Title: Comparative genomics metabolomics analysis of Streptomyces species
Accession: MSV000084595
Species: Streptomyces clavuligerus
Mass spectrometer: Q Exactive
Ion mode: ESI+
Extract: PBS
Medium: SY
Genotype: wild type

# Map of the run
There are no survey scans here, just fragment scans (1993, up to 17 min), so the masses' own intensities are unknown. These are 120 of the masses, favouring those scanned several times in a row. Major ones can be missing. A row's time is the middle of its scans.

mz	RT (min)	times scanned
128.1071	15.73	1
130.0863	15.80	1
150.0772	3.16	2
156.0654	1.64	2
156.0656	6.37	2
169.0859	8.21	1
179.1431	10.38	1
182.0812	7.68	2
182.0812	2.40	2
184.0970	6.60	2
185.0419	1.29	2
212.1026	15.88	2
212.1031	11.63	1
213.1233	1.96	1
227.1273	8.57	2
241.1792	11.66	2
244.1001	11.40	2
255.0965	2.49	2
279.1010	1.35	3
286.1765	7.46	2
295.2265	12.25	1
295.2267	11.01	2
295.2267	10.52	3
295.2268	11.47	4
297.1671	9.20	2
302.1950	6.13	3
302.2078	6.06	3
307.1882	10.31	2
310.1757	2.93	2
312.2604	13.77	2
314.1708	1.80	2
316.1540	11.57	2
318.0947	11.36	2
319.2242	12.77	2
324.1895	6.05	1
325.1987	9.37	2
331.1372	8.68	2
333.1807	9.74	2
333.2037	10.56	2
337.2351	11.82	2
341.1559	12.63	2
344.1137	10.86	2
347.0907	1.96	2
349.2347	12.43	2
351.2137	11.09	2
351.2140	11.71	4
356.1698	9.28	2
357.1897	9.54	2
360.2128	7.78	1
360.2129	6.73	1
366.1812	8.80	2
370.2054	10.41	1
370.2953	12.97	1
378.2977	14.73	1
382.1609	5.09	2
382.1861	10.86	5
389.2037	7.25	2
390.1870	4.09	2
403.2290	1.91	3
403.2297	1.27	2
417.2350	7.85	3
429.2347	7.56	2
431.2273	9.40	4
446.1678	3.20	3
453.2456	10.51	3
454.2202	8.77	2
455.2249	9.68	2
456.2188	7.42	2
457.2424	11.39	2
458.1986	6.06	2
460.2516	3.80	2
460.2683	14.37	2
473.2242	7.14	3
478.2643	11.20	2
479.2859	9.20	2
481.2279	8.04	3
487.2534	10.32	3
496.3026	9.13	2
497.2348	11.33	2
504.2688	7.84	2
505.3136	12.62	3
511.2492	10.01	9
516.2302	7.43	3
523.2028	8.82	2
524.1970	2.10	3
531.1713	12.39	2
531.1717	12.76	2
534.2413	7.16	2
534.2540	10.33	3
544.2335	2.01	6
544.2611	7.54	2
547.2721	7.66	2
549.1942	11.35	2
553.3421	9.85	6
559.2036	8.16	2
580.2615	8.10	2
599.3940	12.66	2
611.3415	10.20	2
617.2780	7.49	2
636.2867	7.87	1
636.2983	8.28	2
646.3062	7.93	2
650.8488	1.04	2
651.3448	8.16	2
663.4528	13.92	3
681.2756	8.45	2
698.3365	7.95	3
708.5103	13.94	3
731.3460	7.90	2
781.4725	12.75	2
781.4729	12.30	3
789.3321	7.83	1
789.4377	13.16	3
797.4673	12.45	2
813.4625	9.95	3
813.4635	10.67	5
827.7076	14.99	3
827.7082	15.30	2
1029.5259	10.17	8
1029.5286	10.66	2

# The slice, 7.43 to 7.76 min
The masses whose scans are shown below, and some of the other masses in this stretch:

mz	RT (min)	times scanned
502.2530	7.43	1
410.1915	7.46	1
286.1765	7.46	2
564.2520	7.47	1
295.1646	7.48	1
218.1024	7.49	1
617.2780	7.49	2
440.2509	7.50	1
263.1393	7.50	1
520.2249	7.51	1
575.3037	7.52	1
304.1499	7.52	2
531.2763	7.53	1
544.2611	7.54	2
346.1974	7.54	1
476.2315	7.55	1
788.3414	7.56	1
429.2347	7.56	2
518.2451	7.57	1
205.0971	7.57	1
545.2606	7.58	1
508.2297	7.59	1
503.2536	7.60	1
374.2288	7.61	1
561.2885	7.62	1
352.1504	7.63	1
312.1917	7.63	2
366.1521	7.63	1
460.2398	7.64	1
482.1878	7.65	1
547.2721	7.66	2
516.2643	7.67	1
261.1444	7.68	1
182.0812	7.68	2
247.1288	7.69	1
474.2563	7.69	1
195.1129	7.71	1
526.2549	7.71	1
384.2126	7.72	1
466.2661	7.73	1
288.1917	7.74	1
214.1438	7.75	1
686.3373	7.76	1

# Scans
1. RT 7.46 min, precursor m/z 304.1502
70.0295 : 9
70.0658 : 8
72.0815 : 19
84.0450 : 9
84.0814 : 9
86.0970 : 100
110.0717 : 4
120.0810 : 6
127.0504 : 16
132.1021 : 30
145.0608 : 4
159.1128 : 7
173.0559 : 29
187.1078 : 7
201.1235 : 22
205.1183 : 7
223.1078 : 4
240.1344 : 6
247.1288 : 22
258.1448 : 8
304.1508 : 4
Ion C12H22N3O6+, likely [M+H]+ of C12H21N3O6; structure open.
Annotated peaks: 304.1508 C12H22N3O6+ precursor | 258.1448 C11H20N3O4+ (loss of CH2O2) | 247.1288 C10H19N2O5+ (loss of C2H3NO) | 240.1344 C11H18N3O3+ (loss of CH2O2 + H2O) | 223.1078 C11H15N2O3+ | 205.1183 C8H17N2O4+ (loss of C4H5NO2) | 201.1235 C9H17N2O3+ | 187.1078 C8H15N2O3+ | 173.0559 C6H9N2O4+ | 159.1128 C7H15N2O2+ | 145.0608 C5H9N2O3+ | 132.1021 C6H14NO2+ | 127.0504 C5H7N2O2+ | 120.0810 C8H10N+ | 110.0717 C5H8N3+ | 86.0970 C5H12N+ | 84.0814 C5H10N+ | 84.0450 C4H6NO+ | 72.0815 C4H10N+ | 70.0658 C4H8N+ | 70.0295 C3H4NO+
Chance of each structure for C12H21N3O6 [M+H]+: Asp-Gly-Ile, CCC(C)C(NC(=O)CNC(=O)C(N)CC(=O)O)C(=O)O, p=0.06 | Asp-Gly-Leu, CC(C)CC(NC(=O)CNC(=O)C(N)CC(=O)O)C(=O)O, p=0.05 | Gly-Asp-Ile, CCC(C)C(NC(=O)C(CC(=O)O)NC(=O)CN)C(=O)O, p=0.03 | not listed, p=0.86

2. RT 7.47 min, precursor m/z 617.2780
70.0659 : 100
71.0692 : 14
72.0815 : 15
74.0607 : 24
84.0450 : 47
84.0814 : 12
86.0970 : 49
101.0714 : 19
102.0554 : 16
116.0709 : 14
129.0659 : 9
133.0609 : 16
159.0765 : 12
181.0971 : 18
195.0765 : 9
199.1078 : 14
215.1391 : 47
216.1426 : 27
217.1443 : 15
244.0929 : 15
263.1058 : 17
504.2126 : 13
Ion C25H41N6O12+, likely [M+H]+ of C25H40N6O12; structure open.
Annotated peaks: 263.1058 C16H13N3O+• | 244.0929 C9H14N3O5+ | 215.1391 C10H19N2O3+ | 199.1078 C9H15N2O3+ | 195.0765 C9H11N2O3+ | 181.0971 C9H13N2O2+ | 159.0765 C6H11N2O3+ | 133.0609 C4H9N2O3+ | 129.0659 C5H9N2O2+ | 116.0709 C5H10NO2+ | 102.0554 C4H8NO2+ | 101.0714 C4H9N2O+ | 86.0970 C5H12N+ | 84.0814 C5H10N+ | 84.0450 C4H6NO+ | 74.0607 C3H8NO+ | 72.0815 C4H10N+ | 70.0659 C4H8N+

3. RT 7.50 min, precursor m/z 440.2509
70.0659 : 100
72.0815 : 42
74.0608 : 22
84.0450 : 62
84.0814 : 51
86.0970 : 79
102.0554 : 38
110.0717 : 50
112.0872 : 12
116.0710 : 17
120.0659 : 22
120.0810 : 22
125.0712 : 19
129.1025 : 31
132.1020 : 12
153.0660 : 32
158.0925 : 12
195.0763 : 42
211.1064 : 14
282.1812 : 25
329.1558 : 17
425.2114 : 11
Tentative composition C20H34N5O6+. The call may need more than this one scan.
Annotated peaks: 282.1812 C14H24N3O3+ | 195.0763 C9H11N2O3+ | 158.0925 C6H12N3O2+ | 153.0660 C7H9N2O2+ | 132.1020 C6H14NO2+ | 129.1025 C6H13N2O+ | 125.0712 C6H9N2O+ | 120.0810 C8H10N+ | 120.0659 C4H10NO3+ | 116.0710 C5H10NO2+ | 112.0872 C5H10N3+ | 110.0717 C5H8N3+ | 102.0554 C4H8NO2+ | 86.0970 C5H12N+ | 84.0814 C5H10N+ | 84.0450 C4H6NO+ | 74.0608 C3H8NO+ | 72.0815 C4H10N+ | 70.0659 C4H8N+

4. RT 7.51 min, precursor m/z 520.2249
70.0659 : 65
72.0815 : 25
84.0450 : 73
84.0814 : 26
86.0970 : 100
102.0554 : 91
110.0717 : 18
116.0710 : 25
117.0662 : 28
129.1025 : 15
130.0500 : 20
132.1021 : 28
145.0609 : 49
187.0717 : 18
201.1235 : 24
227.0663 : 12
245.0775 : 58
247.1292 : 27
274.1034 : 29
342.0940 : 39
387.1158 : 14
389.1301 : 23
Ion C20H34N5O11+, likely [M+H]+ of C20H33N5O11; structure open.
Annotated peaks: 389.1301 C14H21N4O9+ | 387.1158 C14H19N4O9+ | 342.0940 C13H16N3O8+ | 274.1034 C10H16N3O6+ | 247.1292 C10H19N2O5+ | 245.0775 C9H13N2O6+ | 227.0663 C9H11N2O5+ | 201.1235 C9H17N2O3+ | 187.0717 C7H11N2O4+ | 145.0609 C5H9N2O3+ | 132.1021 C6H14NO2+ | 130.0500 C5H8NO3+ | 129.1025 C6H13N2O+ | 117.0662 C4H9N2O2+ | 116.0710 C5H10NO2+ | 110.0717 C5H8N3+ | 102.0554 C4H8NO2+ | 86.0970 C5H12N+ | 84.0814 C5H10N+ | 84.0450 C4H6NO+ | 72.0815 C4H10N+ | 70.0659 C4H8N+

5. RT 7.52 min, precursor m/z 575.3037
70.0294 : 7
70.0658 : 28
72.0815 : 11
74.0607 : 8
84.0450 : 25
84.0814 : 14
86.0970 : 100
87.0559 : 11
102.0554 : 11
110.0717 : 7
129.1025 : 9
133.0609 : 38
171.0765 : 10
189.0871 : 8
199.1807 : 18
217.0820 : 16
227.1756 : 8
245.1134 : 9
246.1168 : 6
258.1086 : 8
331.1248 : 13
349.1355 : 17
Ion C24H43N6O10+, likely [M+H]+ of C24H42N6O10; structure open.
Annotated peaks: 349.1355 C12H21N4O8+ | 331.1248 C12H19N4O7+ | 258.1086 C10H16N3O5+ | 245.1134 C10H17N2O5+ | 227.1756 C12H23N2O2+ | 217.0820 C8H13N2O5+ | 199.1807 C11H23N2O+ | 189.0871 C7H13N2O4+ | 171.0765 C7H11N2O3+ | 133.0609 C4H9N2O3+ | 129.1025 C6H13N2O+ | 110.0717 C5H8N3+ | 102.0554 C4H8NO2+ | 87.0559 C3H7N2O+ | 86.0970 C5H12N+ | 84.0814 C5H10N+ | 84.0450 C4H6NO+ | 74.0607 C3H8NO+ | 72.0815 C4H10N+ | 70.0658 C4H8N+ | 70.0294 C3H4NO+

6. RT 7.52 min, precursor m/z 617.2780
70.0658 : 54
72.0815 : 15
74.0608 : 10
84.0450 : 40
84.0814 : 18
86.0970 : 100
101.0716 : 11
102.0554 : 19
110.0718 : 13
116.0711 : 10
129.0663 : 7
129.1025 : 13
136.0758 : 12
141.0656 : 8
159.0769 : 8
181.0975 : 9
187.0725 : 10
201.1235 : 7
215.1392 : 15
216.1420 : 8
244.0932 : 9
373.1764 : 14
Tentative composition C25H41N6O12+. The call may need more than this one scan.
Annotated peaks: 373.1764 C20H25N2O5+ | 244.0932 C9H14N3O5+ | 215.1392 C10H19N2O3+ | 201.1235 C9H17N2O3+ | 181.0975 C9H13N2O2+ | 159.0769 C6H11N2O3+ | 141.0656 C6H9N2O2+ | 136.0758 C8H10NO+ | 129.1025 C6H13N2O+ | 129.0663 C5H9N2O2+ | 116.0711 C5H10NO2+ | 110.0718 C5H8N3+ | 102.0554 C4H8NO2+ | 101.0716 C4H9N2O+ | 86.0970 C5H12N+ | 84.0814 C5H10N+ | 84.0450 C4H6NO+ | 74.0608 C3H8NO+ | 72.0815 C4H10N+ | 70.0658 C4H8N+

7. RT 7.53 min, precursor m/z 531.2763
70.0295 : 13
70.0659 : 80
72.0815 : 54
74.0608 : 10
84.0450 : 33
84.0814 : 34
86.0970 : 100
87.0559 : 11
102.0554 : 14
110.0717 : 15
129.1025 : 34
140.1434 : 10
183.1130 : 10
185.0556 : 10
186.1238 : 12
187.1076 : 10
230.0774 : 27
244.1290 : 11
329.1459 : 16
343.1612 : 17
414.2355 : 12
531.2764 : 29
Ion C22H39N6O9+, likely [M+H]+ of C22H38N6O9; structure open. This scan alone may not settle the call.
Annotated peaks: 531.2764 C22H39N6O9+ precursor | 414.2355 C18H32N5O6+ | 343.1612 C14H23N4O6+ | 329.1459 C13H21N4O6+ | 244.1290 C10H18N3O4+ | 230.0774 C8H12N3O5+ | 187.1076 C8H15N2O3+ | 186.1238 C8H16N3O2+ | 185.0556 C7H9N2O4+ | 183.1130 C9H15N2O2+ | 140.1434 C9H18N+ | 129.1025 C6H13N2O+ | 110.0717 C5H8N3+ | 102.0554 C4H8NO2+ | 87.0559 C3H7N2O+ | 86.0970 C5H12N+ | 84.0814 C5H10N+ | 84.0450 C4H6NO+ | 74.0608 C3H8NO+ | 72.0815 C4H10N+ | 70.0659 C4H8N+ | 70.0295 C3H4NO+

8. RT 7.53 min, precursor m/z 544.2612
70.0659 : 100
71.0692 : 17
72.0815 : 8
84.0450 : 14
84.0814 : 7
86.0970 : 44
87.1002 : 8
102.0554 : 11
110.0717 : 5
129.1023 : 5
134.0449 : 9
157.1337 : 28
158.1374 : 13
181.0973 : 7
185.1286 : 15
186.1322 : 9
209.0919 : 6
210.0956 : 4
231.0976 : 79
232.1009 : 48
Ion C23H38N5O10+, likely [M+H]+ of C23H37N5O10; structure open.
Annotated peaks: 232.1009 C16H12N2+• | 231.0976 C9H15N2O5+ | 209.0919 C10H13N2O3+ | 185.1286 C9H17N2O2+ | 181.0973 C9H13N2O2+ | 157.1337 C8H17N2O+ | 134.0449 C4H8NO4+ | 129.1023 C6H13N2O+ | 110.0717 C5H8N3+ | 102.0554 C4H8NO2+ | 86.0970 C5H12N+ | 84.0814 C5H10N+ | 84.0450 C4H6NO+ | 72.0815 C4H10N+ | 70.0659 C4H8N+

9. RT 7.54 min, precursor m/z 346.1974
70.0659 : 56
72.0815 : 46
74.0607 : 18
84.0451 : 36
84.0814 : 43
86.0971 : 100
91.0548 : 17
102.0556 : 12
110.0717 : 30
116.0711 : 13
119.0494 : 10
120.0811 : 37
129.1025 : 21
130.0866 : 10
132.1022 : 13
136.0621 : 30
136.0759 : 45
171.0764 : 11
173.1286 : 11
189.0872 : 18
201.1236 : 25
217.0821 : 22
Ion C15H28N3O6+, likely [M+H]+ of C15H27N3O6; structure open.
Annotated peaks: 217.0821 C8H13N2O5+ | 201.1236 C9H17N2O3+ | 189.0872 C7H13N2O4+ | 173.1286 C8H17N2O2+ | 171.0764 C7H11N2O3+ | 136.0759 C8H10NO+ | 132.1022 C6H14NO2+ | 130.0866 C6H12NO2+ | 129.1025 C6H13N2O+ | 120.0811 C8H10N+ | 119.0494 C8H7O+ | 116.0711 C5H10NO2+ | 110.0717 C5H8N3+ | 102.0556 C4H8NO2+ | 91.0548 C7H7+ | 86.0971 C5H12N+ | 84.0814 C5H10N+ | 84.0451 C4H6NO+ | 74.0607 C3H8NO+ | 72.0815 C4H10N+ | 70.0659 C4H8N+

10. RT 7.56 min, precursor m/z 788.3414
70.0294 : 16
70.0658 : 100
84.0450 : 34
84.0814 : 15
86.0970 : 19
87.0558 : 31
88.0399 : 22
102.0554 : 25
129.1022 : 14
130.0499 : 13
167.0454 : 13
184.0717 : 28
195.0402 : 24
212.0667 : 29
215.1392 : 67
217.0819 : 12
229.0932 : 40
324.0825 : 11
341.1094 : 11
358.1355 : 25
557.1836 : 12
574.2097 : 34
Ion C31H50N9O15+, likely [M+H]+ of C31H49N9O15; structure open.
Annotated peaks: 574.2097 C18H34N6O15+• | 217.0819 C8H13N2O5+ | 215.1392 C10H19N2O3+ | 212.0667 C8H10N3O4+ | 195.0402 C8H7N2O4+ | 184.0717 C7H10N3O3+ | 167.0454 C7H7N2O3+ | 130.0499 C5H8NO3+ | 129.1022 C6H13N2O+ | 102.0554 C4H8NO2+ | 88.0399 C3H6NO2+ | 87.0558 C3H7N2O+ | 86.0970 C5H12N+ | 84.0814 C5H10N+ | 84.0450 C4H6NO+ | 70.0658 C4H8N+ | 70.0294 C3H4NO+

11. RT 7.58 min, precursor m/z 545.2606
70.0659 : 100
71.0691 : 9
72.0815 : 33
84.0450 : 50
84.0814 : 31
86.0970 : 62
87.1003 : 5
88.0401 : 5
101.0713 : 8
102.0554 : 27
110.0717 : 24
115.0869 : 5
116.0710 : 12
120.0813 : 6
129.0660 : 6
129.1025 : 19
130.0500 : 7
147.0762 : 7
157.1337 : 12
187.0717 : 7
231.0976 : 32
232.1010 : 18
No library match. Formula: undetermined. Small ions: 157.1337 C8H17N2O+, 130.0500 C5H8NO3+, 129.1025 C6H13N2O+, 129.0660 C5H9N2O2+, 120.0813 C8H10N+, 116.0710 C5H10NO2+, 115.0869 C5H11N2O+, 110.0717 C5H8N3+, 102.0554 C4H8NO2+, 101.0713 C4H9N2O+, 86.0970 C5H12N+, 84.0814 C5H10N+, 84.0450 C4H6NO+. Possible markers: 110.0717 (histidine immonium), 86.0970 (leucine or isoleucine immonium), 84.0814 (lysine or pipecolate immonium).

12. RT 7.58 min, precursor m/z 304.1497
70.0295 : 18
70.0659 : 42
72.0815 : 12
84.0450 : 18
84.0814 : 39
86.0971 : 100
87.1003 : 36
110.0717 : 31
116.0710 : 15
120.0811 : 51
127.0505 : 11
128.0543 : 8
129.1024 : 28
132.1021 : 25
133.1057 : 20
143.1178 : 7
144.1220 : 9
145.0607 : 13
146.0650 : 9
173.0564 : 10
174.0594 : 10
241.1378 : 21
Ion C12H22N3O6+, likely [M+H]+ of C12H21N3O6; structure open.
Annotated peaks: 173.0564 C6H9N2O4+ | 145.0607 C5H9N2O3+ | 143.1178 C7H15N2O+ | 132.1021 C6H14NO2+ | 129.1024 C6H13N2O+ | 127.0505 C5H7N2O2+ | 120.0811 C8H10N+ | 116.0710 C5H10NO2+ | 110.0717 C5H8N3+ | 86.0971 C5H12N+ | 84.0814 C5H10N+ | 84.0450 C4H6NO+ | 72.0815 C4H10N+ | 70.0659 C4H8N+ | 70.0295 C3H4NO+

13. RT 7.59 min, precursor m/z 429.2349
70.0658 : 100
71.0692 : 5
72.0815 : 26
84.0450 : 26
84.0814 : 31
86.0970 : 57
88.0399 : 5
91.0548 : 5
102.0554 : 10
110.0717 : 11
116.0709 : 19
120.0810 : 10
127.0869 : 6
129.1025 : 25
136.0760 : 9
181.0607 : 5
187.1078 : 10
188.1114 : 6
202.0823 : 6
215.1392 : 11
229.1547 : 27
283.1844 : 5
Ion C19H33N4O7+, likely [M+H]+ of C19H32N4O7; structure open.
Annotated peaks: 229.1547 C11H21N2O3+ | 215.1392 C10H19N2O3+ | 202.0823 C7H12N3O4+ | 187.1078 C8H15N2O3+ | 181.0607 C8H9N2O3+ | 136.0760 C8H10NO+ | 129.1025 C6H13N2O+ | 127.0869 C6H11N2O+ | 120.0810 C8H10N+ | 116.0709 C5H10NO2+ | 110.0717 C5H8N3+ | 102.0554 C4H8NO2+ | 91.0548 C7H7+ | 88.0399 C3H6NO2+ | 86.0970 C5H12N+ | 84.0814 C5H10N+ | 84.0450 C4H6NO+ | 72.0815 C4H10N+ | 70.0658 C4H8N+

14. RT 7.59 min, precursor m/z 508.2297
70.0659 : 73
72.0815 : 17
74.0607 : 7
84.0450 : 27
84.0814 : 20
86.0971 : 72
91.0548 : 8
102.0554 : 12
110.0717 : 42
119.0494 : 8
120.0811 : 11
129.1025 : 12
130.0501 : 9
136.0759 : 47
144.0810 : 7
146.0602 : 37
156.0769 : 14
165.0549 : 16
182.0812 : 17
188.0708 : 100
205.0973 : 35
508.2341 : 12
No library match. Formula: undetermined. Small ions: 156.0769 C6H10N3O2+, 144.0810 C10H10N+, 136.0759 C8H10NO+, 130.0501 C5H8NO3+, 129.1025 C6H13N2O+, 120.0811 C8H10N+, 110.0717 C5H8N3+, 102.0554 C4H8NO2+, 91.0548 C7H7+, 86.0971 C5H12N+, 84.0814 C5H10N+, 84.0450 C4H6NO+, 74.0607 C3H8NO+. Possible markers: 136.0759 (tyrosine immonium), 110.0717 (histidine immonium), 86.0971 (leucine or isoleucine immonium).

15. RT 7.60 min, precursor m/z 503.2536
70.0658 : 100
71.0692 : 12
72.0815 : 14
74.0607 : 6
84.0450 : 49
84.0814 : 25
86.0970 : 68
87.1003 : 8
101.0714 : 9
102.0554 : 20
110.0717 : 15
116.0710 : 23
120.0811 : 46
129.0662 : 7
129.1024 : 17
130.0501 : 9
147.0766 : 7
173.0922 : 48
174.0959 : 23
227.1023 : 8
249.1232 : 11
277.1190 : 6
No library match. Formula: undetermined. Small ions: 173.0922 C7H13N2O3+, 147.0766 C5H11N2O3+, 130.0501 C5H8NO3+, 129.1024 C6H13N2O+, 129.0662 C5H9N2O2+, 120.0811 C8H10N+, 116.0710 C5H10NO2+, 110.0717 C5H8N3+, 102.0554 C4H8NO2+, 101.0714 C4H9N2O+, 86.0970 C5H12N+, 84.0814 C5H10N+, 84.0450 C4H6NO+, 74.0607 C3H8NO+. Possible markers: 120.0811 (phenylalanine immonium), 86.0970 (leucine or isoleucine immonium), 84.0814 (lysine or pipecolate immonium).

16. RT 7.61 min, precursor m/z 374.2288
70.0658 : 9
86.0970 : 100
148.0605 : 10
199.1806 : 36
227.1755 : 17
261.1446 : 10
Tentatively Ile-Ile-Glu, CCC(C)C(N)C(=O)NC(C(=O)NC(CCC(=O)O)C(=O)O)C(C)CC or a related isomer (C17H31N3O6, [M+H]+).
Annotated peaks: 261.1446 C11H21N2O5+ | 227.1755 C12H23N2O2+ | 199.1806 C11H23N2O+ | 148.0605 C5H10NO4+ | 86.0970 C5H12N+ | 70.0658 C4H8N+
Chance of each structure for C17H31N3O6 [M+H]+: Ile-Ile-Glu, CCC(C)C(N)C(=O)NC(C(=O)NC(CCC(=O)O)C(=O)O)C(C)CC, p=0.17 | Leu-Leu-Glu, CC(C)CC(N)C(=O)NC(CC(C)C)C(=O)NC(CCC(=O)O)C(=O)O, p=0.10 | Ile-Leu-Glu, CCC(C)C(N)C(=O)NC(CC(C)C)C(=O)NC(CCC(=O)O)C(=O)O, p=0.07 | Leu-Ile-Glu, CCC(C)C(NC(=O)C(N)CC(C)C)C(=O)NC(CCC(=O)O)C(=O)O, p=0.05 | not listed, p=0.61

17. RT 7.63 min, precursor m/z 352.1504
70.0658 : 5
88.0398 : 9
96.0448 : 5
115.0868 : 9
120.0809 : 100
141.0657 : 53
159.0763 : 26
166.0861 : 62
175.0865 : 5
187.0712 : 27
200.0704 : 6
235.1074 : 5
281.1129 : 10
Tentatively Ala-Asp-Phe, CC(N)C(=O)NC(CC(=O)O)C(=O)NC(Cc1ccccc1)C(=O)O or a related isomer (C16H21N3O6, [M+H]+).
Annotated peaks: 281.1129 C13H17N2O5+ (loss of C3H5NO) | 235.1074 C12H15N2O3+ | 200.0704 C12H10NO2+ | 187.0712 C7H11N2O4+ | 175.0865 C10H11N2O+ | 166.0861 C9H12NO2+ | 159.0763 C6H11N2O3+ | 141.0657 C6H9N2O2+ | 120.0809 C8H10N+ | 115.0868 C5H11N2O+ | 96.0448 C5H6NO+ | 88.0398 C3H6NO2+ | 70.0658 C4H8N+

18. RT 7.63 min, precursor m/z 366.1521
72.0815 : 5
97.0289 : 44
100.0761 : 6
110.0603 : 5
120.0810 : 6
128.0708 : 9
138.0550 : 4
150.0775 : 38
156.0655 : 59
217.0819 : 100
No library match. Formula: undetermined. Small ions: 156.0655 C7H10NO3+, 150.0775 C6H8N5+, 128.0708 C6H10NO2+, 120.0810 C8H10N+, 110.0603 C6H8NO+, 100.0761 C5H10NO+, 97.0289 C5H5O2+.

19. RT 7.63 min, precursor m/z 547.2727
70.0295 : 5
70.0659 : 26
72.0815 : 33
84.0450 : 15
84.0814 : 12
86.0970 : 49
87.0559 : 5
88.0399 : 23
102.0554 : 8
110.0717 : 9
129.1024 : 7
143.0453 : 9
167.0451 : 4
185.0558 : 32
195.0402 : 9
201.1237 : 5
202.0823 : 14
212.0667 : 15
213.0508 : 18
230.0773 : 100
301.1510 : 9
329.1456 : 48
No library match. Formula: undetermined. Small ions: 143.0453 C5H7N2O3+, 129.1024 C6H13N2O+, 110.0717 C5H8N3+, 102.0554 C4H8NO2+, 88.0399 C3H6NO2+, 86.0970 C5H12N+, 84.0814 C5H10N+, 84.0450 C4H6NO+. Possible markers: 84.0450 (glutamate or glutamine fragment).

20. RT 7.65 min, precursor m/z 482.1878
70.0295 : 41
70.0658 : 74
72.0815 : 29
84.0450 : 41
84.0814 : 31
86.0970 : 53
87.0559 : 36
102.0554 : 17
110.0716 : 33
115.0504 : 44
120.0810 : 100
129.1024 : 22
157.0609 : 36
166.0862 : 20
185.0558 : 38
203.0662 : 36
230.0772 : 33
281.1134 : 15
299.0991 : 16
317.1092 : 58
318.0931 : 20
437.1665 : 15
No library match. Formula: undetermined. Neutral losses: CH3NO to 437.1665. Small ions: 157.0609 C6H9N2O3+, 129.1024 C6H13N2O+, 120.0810 C8H10N+, 115.0504 C4H7N2O2+, 110.0716 C5H8N3+, 102.0554 C4H8NO2+, 87.0559 C3H7N2O+, 86.0970 C5H12N+, 84.0814 C5H10N+, 84.0450 C4H6NO+. Possible markers: 120.0810 (phenylalanine immonium), 110.0716 (histidine immonium), 84.0814 (lysine or pipecolate immonium).

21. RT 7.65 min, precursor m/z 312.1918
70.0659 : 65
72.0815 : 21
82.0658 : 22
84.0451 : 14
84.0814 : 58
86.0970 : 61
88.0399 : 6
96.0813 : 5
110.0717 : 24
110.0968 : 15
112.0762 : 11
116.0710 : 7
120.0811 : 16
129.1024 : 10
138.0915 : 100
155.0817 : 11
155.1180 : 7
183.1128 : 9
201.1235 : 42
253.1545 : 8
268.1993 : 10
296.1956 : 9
Ion C15H26N3O4+, likely [M+H]+ of C15H25N3O4; structure open.
Annotated peaks: 253.1545 C13H21N2O3+ (loss of C2H5NO) | 201.1235 C9H17N2O3+ | 183.1128 C9H15N2O2+ | 155.1180 C8H15N2O+ | 155.0817 C7H11N2O2+ | 138.0915 C8H12NO+ | 129.1024 C6H13N2O+ | 120.0811 C8H10N+ | 116.0710 C5H10NO2+ | 112.0762 C6H10NO+ | 110.0968 C7H12N+ | 110.0717 C5H8N3+ | 96.0813 C6H10N+ | 88.0399 C3H6NO2+ | 86.0970 C5H12N+ | 84.0814 C5H10N+ | 84.0451 C4H6NO+ | 82.0658 C5H8N+ | 72.0815 C4H10N+ | 70.0659 C4H8N+

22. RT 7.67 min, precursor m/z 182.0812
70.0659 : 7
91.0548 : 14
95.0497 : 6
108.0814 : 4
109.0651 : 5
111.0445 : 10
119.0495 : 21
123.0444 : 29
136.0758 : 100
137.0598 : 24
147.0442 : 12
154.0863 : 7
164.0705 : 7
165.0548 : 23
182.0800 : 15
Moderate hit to Tyrosine, NC(Cc1ccc(O)cc1)C(=O)O; C9H11NO3 as [M+H]+. The formula is firmer than the structure.
Annotated peaks: 182.0800 C9H12NO3+ precursor | 165.0548 C9H9O3+ (loss of NH3) | 147.0442 C9H7O2+ (loss of H2O + NH3) | 136.0758 C8H10NO+ (loss of CH2O2) | 123.0444 C7H7O2+ (loss of C2H5NO) | 119.0495 C8H7O+ (loss of CH5NO2) | 95.0497 C6H7O+ (loss of C3H5NO2) | 91.0548 C7H7+ (loss of C2H5NO3)

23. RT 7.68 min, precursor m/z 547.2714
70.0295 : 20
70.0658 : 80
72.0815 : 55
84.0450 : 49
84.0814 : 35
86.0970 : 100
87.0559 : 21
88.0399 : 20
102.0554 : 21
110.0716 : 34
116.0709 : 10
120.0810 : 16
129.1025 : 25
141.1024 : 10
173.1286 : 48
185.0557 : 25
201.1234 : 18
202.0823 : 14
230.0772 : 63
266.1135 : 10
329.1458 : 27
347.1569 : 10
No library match. Formula: undetermined. Small ions: 173.1286 C8H17N2O2+, 141.1024 C7H13N2O+, 129.1025 C6H13N2O+, 120.0810 C8H10N+, 116.0709 C5H10NO2+, 110.0716 C5H8N3+, 102.0554 C4H8NO2+, 88.0399 C3H6NO2+, 87.0559 C3H7N2O+, 86.0970 C5H12N+, 84.0814 C5H10N+, 84.0450 C4H6NO+. Possible markers: 120.0810 (phenylalanine immonium), 110.0716 (histidine immonium), 84.0814 (lysine or pipecolate immonium).

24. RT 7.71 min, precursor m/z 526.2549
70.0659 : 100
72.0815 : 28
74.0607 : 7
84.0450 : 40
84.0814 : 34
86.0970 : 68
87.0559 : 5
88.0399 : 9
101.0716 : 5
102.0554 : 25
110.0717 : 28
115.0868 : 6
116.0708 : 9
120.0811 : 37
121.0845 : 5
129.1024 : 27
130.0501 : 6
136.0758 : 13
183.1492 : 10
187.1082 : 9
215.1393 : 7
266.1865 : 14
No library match. Formula: undetermined. Small ions: 136.0758 C8H10NO+, 130.0501 C5H8NO3+, 129.1024 C6H13N2O+, 120.0811 C8H10N+, 116.0708 C5H10NO2+, 115.0868 C5H11N2O+, 110.0717 C5H8N3+, 102.0554 C4H8NO2+, 101.0716 C4H9N2O+, 88.0399 C3H6NO2+, 87.0559 C3H7N2O+, 86.0970 C5H12N+, 84.0814 C5H10N+, 84.0450 C4H6NO+, 74.0607 C3H8NO+. Possible markers: 120.0811 (phenylalanine immonium), 110.0717 (histidine immonium), 86.0970 (leucine or isoleucine immonium).

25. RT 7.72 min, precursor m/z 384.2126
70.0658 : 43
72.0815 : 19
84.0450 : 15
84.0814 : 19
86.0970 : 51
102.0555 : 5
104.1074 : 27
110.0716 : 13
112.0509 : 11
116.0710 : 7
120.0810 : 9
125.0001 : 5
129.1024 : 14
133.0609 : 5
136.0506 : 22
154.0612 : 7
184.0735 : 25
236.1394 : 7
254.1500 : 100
Tentative composition C18H30N3O6+.
Annotated peaks: 254.1500 C12H20N3O3+ | 236.1394 C12H18N3O2+ | 154.0612 C6H8N3O2+ | 136.0506 C6H6N3O+ | 133.0609 C4H9N2O3+ | 129.1024 C6H13N2O+ | 120.0810 C8H10N+ | 116.0710 C5H10NO2+ | 112.0509 C4H6N3O+ | 110.0716 C5H8N3+ | 104.1074 C5H14NO+ | 102.0555 C4H8NO2+ | 86.0970 C5H12N+ | 84.0814 C5H10N+ | 84.0450 C4H6NO+ | 72.0815 C4H10N+ | 70.0658 C4H8N+

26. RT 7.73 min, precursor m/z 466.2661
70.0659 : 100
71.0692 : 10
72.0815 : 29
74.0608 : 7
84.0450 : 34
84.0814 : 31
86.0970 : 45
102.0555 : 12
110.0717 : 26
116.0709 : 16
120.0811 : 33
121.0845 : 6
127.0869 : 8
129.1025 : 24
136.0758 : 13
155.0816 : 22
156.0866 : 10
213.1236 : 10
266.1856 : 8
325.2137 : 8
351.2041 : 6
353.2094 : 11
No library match. Formula: undetermined. Small ions: 155.0816 C7H11N2O2+, 136.0758 C8H10NO+, 129.1025 C6H13N2O+, 127.0869 C6H11N2O+, 120.0811 C8H10N+, 116.0709 C5H10NO2+, 110.0717 C5H8N3+, 102.0555 C4H8NO2+, 86.0970 C5H12N+, 84.0814 C5H10N+, 84.0450 C4H6NO+. Possible markers: 120.0811 (phenylalanine immonium), 110.0717 (histidine immonium), 86.0970 (leucine or isoleucine immonium).

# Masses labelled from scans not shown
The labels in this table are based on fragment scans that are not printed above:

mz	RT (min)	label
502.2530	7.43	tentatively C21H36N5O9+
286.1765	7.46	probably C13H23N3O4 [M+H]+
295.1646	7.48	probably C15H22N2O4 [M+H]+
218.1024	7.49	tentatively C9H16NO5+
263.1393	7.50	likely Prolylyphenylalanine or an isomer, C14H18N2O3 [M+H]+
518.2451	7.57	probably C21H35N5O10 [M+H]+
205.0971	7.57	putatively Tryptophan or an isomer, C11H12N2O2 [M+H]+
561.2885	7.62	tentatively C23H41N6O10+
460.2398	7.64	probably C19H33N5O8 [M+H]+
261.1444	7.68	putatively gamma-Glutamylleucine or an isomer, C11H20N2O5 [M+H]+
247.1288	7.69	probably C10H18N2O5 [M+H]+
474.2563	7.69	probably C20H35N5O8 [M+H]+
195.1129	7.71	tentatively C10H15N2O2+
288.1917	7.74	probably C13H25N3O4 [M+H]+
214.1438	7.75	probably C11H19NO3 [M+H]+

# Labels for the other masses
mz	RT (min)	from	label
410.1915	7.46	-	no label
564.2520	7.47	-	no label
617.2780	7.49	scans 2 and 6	probably C25H40N6O12 [M+H]+
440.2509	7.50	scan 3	tentatively C20H34N5O6+
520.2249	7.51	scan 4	probably C20H33N5O11 [M+H]+
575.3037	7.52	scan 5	probably C24H42N6O10 [M+H]+
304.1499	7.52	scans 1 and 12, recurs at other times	probably C12H21N3O6 [M+H]+ (perhaps background, or a peak's tail)
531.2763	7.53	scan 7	probably C22H38N6O9 [M+H]+
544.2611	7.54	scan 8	probably C23H37N5O10 [M+H]+
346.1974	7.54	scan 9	probably C15H27N3O6 [M+H]+
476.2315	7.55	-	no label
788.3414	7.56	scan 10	probably C31H49N9O15 [M+H]+
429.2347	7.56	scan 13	probably C19H32N4O7 [M+H]+
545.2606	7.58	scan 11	no label
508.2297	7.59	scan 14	no label
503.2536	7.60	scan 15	no label
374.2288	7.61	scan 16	tentatively Ile-Ile-Glu or an isomer, C17H31N3O6 [M+H]+
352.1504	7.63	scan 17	tentatively Ala-Asp-Phe or an isomer, C16H21N3O6 [M+H]+
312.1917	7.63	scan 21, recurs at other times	probably C15H25N3O4 [M+H]+ (perhaps background, or a peak's tail)
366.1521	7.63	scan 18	no label
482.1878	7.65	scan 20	no label
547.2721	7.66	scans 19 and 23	no label
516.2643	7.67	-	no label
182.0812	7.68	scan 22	tentatively Tyrosine or an isomer, C9H11NO3 [M+H]+
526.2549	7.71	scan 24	no label
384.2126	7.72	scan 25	tentatively C18H30N3O6+
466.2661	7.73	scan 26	no label
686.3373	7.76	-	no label